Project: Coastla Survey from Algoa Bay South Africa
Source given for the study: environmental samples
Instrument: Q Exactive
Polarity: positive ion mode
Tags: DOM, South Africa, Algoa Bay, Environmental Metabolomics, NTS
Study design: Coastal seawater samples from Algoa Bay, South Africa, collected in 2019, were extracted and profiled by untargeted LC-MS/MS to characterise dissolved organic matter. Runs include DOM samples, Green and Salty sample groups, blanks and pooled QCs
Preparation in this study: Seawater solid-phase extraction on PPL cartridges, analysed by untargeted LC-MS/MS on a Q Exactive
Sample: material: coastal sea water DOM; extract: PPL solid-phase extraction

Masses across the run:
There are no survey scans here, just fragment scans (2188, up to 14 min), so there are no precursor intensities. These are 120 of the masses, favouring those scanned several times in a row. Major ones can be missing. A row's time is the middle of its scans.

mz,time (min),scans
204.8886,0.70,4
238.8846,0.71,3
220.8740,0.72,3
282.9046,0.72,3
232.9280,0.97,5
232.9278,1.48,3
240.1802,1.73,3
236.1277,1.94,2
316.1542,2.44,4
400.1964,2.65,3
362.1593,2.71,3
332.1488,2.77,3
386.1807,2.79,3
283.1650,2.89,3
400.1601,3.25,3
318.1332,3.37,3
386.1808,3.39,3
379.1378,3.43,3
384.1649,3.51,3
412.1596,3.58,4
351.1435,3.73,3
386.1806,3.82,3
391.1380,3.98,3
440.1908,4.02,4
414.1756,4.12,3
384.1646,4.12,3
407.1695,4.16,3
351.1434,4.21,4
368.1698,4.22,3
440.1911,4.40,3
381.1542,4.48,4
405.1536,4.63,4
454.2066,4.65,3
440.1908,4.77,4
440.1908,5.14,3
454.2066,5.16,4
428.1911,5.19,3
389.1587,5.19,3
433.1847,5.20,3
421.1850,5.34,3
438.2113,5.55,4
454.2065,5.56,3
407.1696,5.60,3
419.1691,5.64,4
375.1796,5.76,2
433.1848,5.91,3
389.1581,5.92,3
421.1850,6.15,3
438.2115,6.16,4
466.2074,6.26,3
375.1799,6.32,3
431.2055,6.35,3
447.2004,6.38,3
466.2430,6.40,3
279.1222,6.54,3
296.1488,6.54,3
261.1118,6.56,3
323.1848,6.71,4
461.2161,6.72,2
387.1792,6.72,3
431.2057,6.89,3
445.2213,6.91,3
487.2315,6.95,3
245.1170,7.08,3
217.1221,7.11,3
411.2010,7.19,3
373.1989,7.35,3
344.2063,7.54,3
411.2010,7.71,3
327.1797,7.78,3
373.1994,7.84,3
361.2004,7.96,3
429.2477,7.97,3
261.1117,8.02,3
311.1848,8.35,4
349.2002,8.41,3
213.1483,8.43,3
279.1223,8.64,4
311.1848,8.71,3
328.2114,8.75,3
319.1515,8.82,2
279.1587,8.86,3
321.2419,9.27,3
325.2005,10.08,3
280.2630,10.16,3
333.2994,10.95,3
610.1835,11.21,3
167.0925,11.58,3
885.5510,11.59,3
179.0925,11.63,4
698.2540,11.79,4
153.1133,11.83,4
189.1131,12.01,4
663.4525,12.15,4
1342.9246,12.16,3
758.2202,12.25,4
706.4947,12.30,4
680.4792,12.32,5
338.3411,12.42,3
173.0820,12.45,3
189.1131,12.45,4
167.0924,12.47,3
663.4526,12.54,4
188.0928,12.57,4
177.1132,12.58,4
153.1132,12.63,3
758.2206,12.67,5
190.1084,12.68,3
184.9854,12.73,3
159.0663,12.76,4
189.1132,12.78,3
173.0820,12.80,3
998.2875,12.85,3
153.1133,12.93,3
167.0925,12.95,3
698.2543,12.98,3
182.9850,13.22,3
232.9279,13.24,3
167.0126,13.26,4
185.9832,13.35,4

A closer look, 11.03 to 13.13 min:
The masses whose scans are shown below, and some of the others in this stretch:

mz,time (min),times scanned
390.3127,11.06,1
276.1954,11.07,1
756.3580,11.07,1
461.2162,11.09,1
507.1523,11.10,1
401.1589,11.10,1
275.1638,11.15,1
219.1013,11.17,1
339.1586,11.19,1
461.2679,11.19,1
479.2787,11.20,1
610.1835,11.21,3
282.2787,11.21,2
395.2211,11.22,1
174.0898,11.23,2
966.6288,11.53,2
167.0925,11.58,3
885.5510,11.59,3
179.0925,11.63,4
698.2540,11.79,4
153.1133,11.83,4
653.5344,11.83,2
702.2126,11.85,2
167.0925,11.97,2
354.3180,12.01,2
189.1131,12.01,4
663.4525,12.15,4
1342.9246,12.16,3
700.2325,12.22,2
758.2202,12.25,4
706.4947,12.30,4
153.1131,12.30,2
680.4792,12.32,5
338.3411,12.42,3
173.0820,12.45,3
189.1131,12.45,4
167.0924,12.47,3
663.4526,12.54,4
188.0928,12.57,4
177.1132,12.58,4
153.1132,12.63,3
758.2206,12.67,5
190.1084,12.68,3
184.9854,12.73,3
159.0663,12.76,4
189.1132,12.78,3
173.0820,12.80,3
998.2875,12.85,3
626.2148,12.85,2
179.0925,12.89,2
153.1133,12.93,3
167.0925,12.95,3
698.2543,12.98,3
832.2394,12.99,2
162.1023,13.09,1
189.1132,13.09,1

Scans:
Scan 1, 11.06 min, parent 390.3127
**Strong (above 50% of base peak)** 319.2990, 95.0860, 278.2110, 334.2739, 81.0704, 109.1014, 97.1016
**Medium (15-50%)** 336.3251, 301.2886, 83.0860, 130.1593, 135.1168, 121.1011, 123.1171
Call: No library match. No formula scored well. Low-mass fragments fit 135.1168 C10H15+, 130.1593 C8H20N+, 123.1171 C9H15+, 121.1011 C9H13+, 109.1014 C8H13+, 97.1016 C7H13+, 95.0860 C7H11+, 83.0860 C6H11+, 81.0704 C6H9+.

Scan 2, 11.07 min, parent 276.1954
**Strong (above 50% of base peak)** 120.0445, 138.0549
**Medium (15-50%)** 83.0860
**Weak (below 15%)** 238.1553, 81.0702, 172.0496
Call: [M+H]+ of C17H25NO2; best candidate, uncertain: Menthyl anthranilate, CC1CCC(C(C)C)C(OC(=O)c2ccccc2N)C1. Estimated probability 0.69. Class: Prenol lipids.
Candidates for C17H25NO2 [M+H]+, with the chance of each: 0.69 Menthyl anthranilate, CC1CCC(C(C)C)C(OC(=O)c2ccccc2N)C1; 0.15 Citronellyl anthranilate, CC(C)=CCCC(C)CCOC(=O)c1ccccc1N; 0.16 something else
Assigned peaks: 138.0549 C7H8NO2+; 120.0445 C7H6NO+; 83.0860 C6H11+

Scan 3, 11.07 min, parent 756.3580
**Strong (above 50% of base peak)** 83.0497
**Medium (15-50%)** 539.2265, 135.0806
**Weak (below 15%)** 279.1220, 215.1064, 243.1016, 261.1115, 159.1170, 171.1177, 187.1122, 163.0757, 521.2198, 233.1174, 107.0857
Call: Likely formula C40H50O13 ([M+NH4]+, ion C40H54NO13+). Estimated probability 0.97. Class: Prenol lipids.
Candidates for C40H50O13 [M+NH4]+, with the chance of each: 0.12 CC=C(C)C(=O)OC(C1=C(C)C(=O)OC1OC1OC(=O)C(C)=C1C(OC(=O)C(C)=CC)C1(C)C(C)CCC2OC21C=O)C1(C)C(C)CCC2OC21C=O; 0.88 something else
Assigned peaks: 243.1016 C15H15O3+; 215.1064 C14H15O2+; 83.0497 C5H7O+

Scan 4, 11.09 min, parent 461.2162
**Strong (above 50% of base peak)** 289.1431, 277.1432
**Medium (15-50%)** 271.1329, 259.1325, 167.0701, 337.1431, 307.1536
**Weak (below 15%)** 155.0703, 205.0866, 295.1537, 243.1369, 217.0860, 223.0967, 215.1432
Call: Likely formula C25H32O8 ([M+H]+, ion C25H33O8+). Estimated probability 0.77.
Assigned peaks: 307.1536 C17H23O5+; 295.1537 C16H23O5+; 289.1431 C17H21O4+; 277.1432 C16H21O4+; 271.1329 C17H19O3+; 259.1325 C16H19O3+; 223.0967 C12H15O4+; 217.0860 C13H13O3+; 215.1432 C15H19O+; 205.0866 C12H13O3+; 167.0701 C9H11O3+; 155.0703 C8H11O3+

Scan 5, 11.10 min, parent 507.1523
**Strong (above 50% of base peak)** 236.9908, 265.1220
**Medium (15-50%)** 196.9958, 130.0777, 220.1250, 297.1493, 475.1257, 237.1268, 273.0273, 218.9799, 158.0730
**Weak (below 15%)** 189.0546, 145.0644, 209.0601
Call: Probably not a sample metabolite as such: calcium adduct ion, CaC15H35N2O12S+. Estimated probability 0.63.

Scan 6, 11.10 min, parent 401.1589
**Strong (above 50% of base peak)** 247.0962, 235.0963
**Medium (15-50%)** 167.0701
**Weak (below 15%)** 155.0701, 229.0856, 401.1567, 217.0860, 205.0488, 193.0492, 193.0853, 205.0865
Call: Likely formula C22H24O7 ([M+H]+, ion C22H25O7+). Estimated probability 0.97.
Assigned peaks: 401.1567 C22H25O7+ precursor; 247.0962 C14H15O4+; 235.0963 C13H15O4+; 229.0856 C14H13O3+; 167.0701 C9H11O3+; 155.0701 C8H11O3+

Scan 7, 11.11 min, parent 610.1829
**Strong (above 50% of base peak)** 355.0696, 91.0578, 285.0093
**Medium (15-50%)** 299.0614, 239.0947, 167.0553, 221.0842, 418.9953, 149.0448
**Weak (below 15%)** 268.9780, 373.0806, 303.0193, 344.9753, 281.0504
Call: Reads as siloxane background ion. Estimated probability 0.95.

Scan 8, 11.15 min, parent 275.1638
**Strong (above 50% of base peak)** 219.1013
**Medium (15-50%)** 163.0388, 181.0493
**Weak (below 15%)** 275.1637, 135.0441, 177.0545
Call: Best ion formula, uncertain: C17H23O3+. Estimated probability 0.80.
Assigned peaks: 275.1637 C17H23O3+ precursor; 219.1013 C13H15O3+ (loss of C4H8); 163.0388 C9H7O3+

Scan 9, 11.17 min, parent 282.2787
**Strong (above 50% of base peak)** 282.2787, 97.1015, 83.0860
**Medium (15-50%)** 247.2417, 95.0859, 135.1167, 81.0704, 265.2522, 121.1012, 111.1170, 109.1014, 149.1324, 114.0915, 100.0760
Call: A weak lead: FA 18:1 amide, C18H35NO, [M+H]+. Estimated probability 0.52.
Assigned peaks: 282.2787 C18H36NO+ precursor; 265.2522 C18H33O+ (loss of NH3); 247.2417 C18H31+ (loss of H2O + NH3); 149.1324 C11H17+; 135.1167 C10H15+; 121.1012 C9H13+; 114.0915 C6H12NO+; 111.1170 C8H15+; 109.1014 C8H13+; 100.0760 C5H10NO+; 97.1015 C7H13+; 95.0859 C7H11+; 83.0860 C6H11+; 81.0704 C6H9+

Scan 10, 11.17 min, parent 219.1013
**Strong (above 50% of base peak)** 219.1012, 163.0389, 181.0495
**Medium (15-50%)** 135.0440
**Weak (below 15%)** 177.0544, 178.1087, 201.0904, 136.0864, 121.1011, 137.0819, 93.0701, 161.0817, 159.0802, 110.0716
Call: Ion formula C13H15O3+; adduct and structure open. Estimated probability 1.00.
Assigned peaks: 219.1012 C13H15O3+ precursor; 201.0904 C13H13O2+ (loss of H2O); 177.0544 C10H9O3+ (loss of C3H6); 163.0389 C9H7O3+ (loss of C4H8); 159.0802 C11H11O+ (loss of C2H4O2); 135.0440 C8H7O2+ (loss of C5H8O); 121.1011 C9H13+ (loss of C4H2O3); 93.0701 C7H9+

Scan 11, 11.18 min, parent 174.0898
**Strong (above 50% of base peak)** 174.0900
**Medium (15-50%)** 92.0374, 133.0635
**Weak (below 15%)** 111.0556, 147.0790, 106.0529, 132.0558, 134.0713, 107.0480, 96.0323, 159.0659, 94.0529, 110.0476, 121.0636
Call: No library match. No formula scored well. Losses from the precursor: HCN to 147.0790. Low-mass fragments fit 134.0713 C7H8N3+, 132.0558 C7H6N3+.

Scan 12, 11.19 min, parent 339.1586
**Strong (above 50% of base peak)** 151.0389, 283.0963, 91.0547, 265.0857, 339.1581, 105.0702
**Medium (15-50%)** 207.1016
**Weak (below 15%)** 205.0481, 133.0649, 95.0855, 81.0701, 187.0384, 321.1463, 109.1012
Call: Ion formula C21H23O4+; adduct and structure open. Estimated probability 0.99.
Assigned peaks: 339.1581 C21H23O4+ precursor; 283.0963 C17H15O4+ (loss of C4H8); 265.0857 C17H13O3+ (loss of C4H10O); 207.1016 C12H15O3+; 151.0389 C8H7O3+; 133.0649 C9H9O+; 105.0702 C8H9+; 95.0855 C7H11+; 91.0547 C7H7+

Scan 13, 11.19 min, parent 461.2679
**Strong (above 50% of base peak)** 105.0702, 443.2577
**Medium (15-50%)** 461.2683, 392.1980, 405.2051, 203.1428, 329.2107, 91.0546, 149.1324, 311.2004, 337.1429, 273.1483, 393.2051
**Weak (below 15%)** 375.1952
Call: Ion formula C30H37O4+; adduct and structure open. Estimated probability 0.98.
Assigned peaks: 461.2683 C30H37O4+ precursor; 443.2577 C30H35O3+ (loss of H2O); 392.1980 C25H28O4+•; 375.1952 C25H27O3+ (loss of C5H10O); 329.2107 C21H29O3+; 311.2004 C21H27O2+; 273.1483 C17H21O3+; 203.1428 C14H19O+; 149.1324 C11H17+; 105.0702 C8H9+; 91.0546 C7H7+

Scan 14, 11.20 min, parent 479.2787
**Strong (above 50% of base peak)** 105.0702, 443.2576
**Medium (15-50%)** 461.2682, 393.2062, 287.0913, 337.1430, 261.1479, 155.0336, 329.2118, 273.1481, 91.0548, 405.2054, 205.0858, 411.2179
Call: Ion formula C30H39O5+; adduct and structure open. Estimated probability 0.99.
Assigned peaks: 461.2682 C30H37O4+ (loss of H2O); 443.2576 C30H35O3+ (loss of 2 H2O); 411.2179 C25H31O5+ (loss of C5H8); 405.2054 C26H29O4+ (loss of C4H10O); 393.2062 C25H29O4+ (loss of C5H10O); 337.1430 C21H21O4+; 329.2118 C21H29O3+; 287.0913 C16H15O5+; 273.1481 C17H21O3+; 205.0858 C12H13O3+; 155.0336 C7H7O4+; 105.0702 C8H9+; 91.0548 C7H7+

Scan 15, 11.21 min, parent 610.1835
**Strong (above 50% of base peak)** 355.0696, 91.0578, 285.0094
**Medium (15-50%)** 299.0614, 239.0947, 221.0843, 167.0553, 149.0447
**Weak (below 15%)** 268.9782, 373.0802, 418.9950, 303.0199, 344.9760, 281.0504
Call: Reads as siloxane background ion. Estimated probability 0.95.

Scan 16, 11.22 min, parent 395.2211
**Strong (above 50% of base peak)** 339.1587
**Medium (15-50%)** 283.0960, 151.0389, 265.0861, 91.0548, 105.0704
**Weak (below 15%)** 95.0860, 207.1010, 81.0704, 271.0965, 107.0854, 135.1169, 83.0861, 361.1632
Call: Likely formula C25H30O4 ([M+H]+, ion C25H31O4+). Estimated probability 0.95. Class: Linear 1,3-diarylpropanoids.
Candidates for C25H30O4 [M+H]+, with the chance of each: 0.43 2',4',6'-Trihydroxy-3',5'-diprenyldihydrochalcone, CC(C)=CCc1c(O)c(CC=C(C)C)c(O)c(C(=O)CCc2ccccc2)c1O; 0.57 something else
Assigned peaks: 339.1587 C21H23O4+ (loss of C4H8); 283.0960 C17H15O4+; 271.0965 C16H15O4+; 265.0861 C17H13O3+; 207.1010 C12H15O3+; 151.0389 C8H7O3+; 135.1169 C10H15+; 107.0854 C8H11+; 105.0704 C8H9+; 95.0860 C7H11+; 91.0548 C7H7+; 83.0861 C6H11+; 81.0704 C6H9+

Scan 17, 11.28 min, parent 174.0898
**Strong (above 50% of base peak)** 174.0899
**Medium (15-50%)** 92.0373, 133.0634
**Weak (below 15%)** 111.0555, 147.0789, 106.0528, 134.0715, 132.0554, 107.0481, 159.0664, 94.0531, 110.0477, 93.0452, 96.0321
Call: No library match. No formula scored well. Losses from the precursor: HCN to 147.0789. Low-mass fragments fit 159.0664 C8H7N4+, 134.0715 C7H8N3+, 132.0554 C7H6N3+.

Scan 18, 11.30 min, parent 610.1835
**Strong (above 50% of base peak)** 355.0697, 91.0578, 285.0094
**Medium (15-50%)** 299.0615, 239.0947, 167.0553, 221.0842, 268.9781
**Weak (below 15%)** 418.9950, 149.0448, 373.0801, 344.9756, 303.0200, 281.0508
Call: Reads as siloxane background ion. Estimated probability 0.95.

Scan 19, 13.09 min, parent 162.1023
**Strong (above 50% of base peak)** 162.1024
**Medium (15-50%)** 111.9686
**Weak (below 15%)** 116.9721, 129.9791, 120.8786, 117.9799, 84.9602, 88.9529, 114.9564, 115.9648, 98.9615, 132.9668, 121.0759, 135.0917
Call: Best ion formula, uncertain: C9H12N3+. The call may need more than this one scan.

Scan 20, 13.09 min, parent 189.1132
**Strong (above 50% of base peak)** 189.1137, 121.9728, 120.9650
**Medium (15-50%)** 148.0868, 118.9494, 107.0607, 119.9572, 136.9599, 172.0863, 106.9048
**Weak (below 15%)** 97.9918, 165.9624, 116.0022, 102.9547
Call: Ion formula C10H13N4+; adduct and structure open. This scan alone may not settle the call. Much of the strong signal is not assigned to this ion.

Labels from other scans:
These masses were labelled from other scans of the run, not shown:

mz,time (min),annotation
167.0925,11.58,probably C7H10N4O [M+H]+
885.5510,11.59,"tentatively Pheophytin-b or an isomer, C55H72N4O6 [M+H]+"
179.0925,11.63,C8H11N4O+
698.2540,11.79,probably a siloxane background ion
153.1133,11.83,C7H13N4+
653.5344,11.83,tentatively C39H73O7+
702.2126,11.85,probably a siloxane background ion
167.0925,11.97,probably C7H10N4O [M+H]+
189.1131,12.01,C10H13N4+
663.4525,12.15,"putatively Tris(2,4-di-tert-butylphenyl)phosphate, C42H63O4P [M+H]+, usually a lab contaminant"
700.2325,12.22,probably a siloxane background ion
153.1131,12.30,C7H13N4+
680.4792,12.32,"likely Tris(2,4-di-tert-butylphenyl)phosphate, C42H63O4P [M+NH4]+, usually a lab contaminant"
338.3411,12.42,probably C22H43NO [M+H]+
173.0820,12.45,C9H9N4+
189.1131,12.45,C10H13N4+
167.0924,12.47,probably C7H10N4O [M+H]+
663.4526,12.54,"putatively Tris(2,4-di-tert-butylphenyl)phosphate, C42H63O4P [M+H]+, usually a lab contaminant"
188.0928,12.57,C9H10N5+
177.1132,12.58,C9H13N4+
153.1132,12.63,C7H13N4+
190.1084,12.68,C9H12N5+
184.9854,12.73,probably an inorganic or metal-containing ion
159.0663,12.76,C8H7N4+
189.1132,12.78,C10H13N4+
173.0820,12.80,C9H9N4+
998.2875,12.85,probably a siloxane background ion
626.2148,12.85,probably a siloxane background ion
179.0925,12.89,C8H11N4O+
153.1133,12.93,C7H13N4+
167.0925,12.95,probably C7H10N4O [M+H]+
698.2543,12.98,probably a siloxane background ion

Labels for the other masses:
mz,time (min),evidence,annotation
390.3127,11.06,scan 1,unlabelled
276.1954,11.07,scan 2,"tentatively Menthyl anthranilate, C17H25NO2 [M+H]+"
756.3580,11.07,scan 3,probably C40H50O13 [M+NH4]+
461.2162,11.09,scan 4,probably C25H32O8 [M+H]+
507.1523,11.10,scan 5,probably a calcium adduct ion
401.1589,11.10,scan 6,probably C22H24O7 [M+H]+
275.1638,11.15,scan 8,tentatively C17H23O3+
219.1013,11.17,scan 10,C13H15O3+
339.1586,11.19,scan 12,C21H23O4+
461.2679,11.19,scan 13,C30H37O4+
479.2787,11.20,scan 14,C30H39O5+
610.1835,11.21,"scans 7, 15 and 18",probably a siloxane background ion
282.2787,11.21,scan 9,"tentatively FA 18:1 amide, C18H35NO [M+H]+, usually a lab contaminant"
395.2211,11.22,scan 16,probably C25H30O4 [M+H]+
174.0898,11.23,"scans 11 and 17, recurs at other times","unlabelled (perhaps background, or a peak's tail)"
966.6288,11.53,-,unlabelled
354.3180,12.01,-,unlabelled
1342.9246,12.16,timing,"probably [2M+NH4]+ of the molecule that gives 663.4525 (putatively Tris(2,4-di-tert-butylphenyl)phosphate), usually a lab contaminant"
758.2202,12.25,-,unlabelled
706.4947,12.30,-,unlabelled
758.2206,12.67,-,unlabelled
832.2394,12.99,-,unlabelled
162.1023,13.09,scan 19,tentatively C9H12N3+
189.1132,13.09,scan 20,probably C10H13N4+ (the spectrum may be mixed)

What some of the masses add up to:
- At 12.15 min, 2 masses probably come from one molecule, putatively Tris(2,4-di-tert-butylphenyl)phosphate (C42H63O4P), usually a lab contaminant: 663.4525 [M+H]+ and 1342.9246 [2M+NH4]+.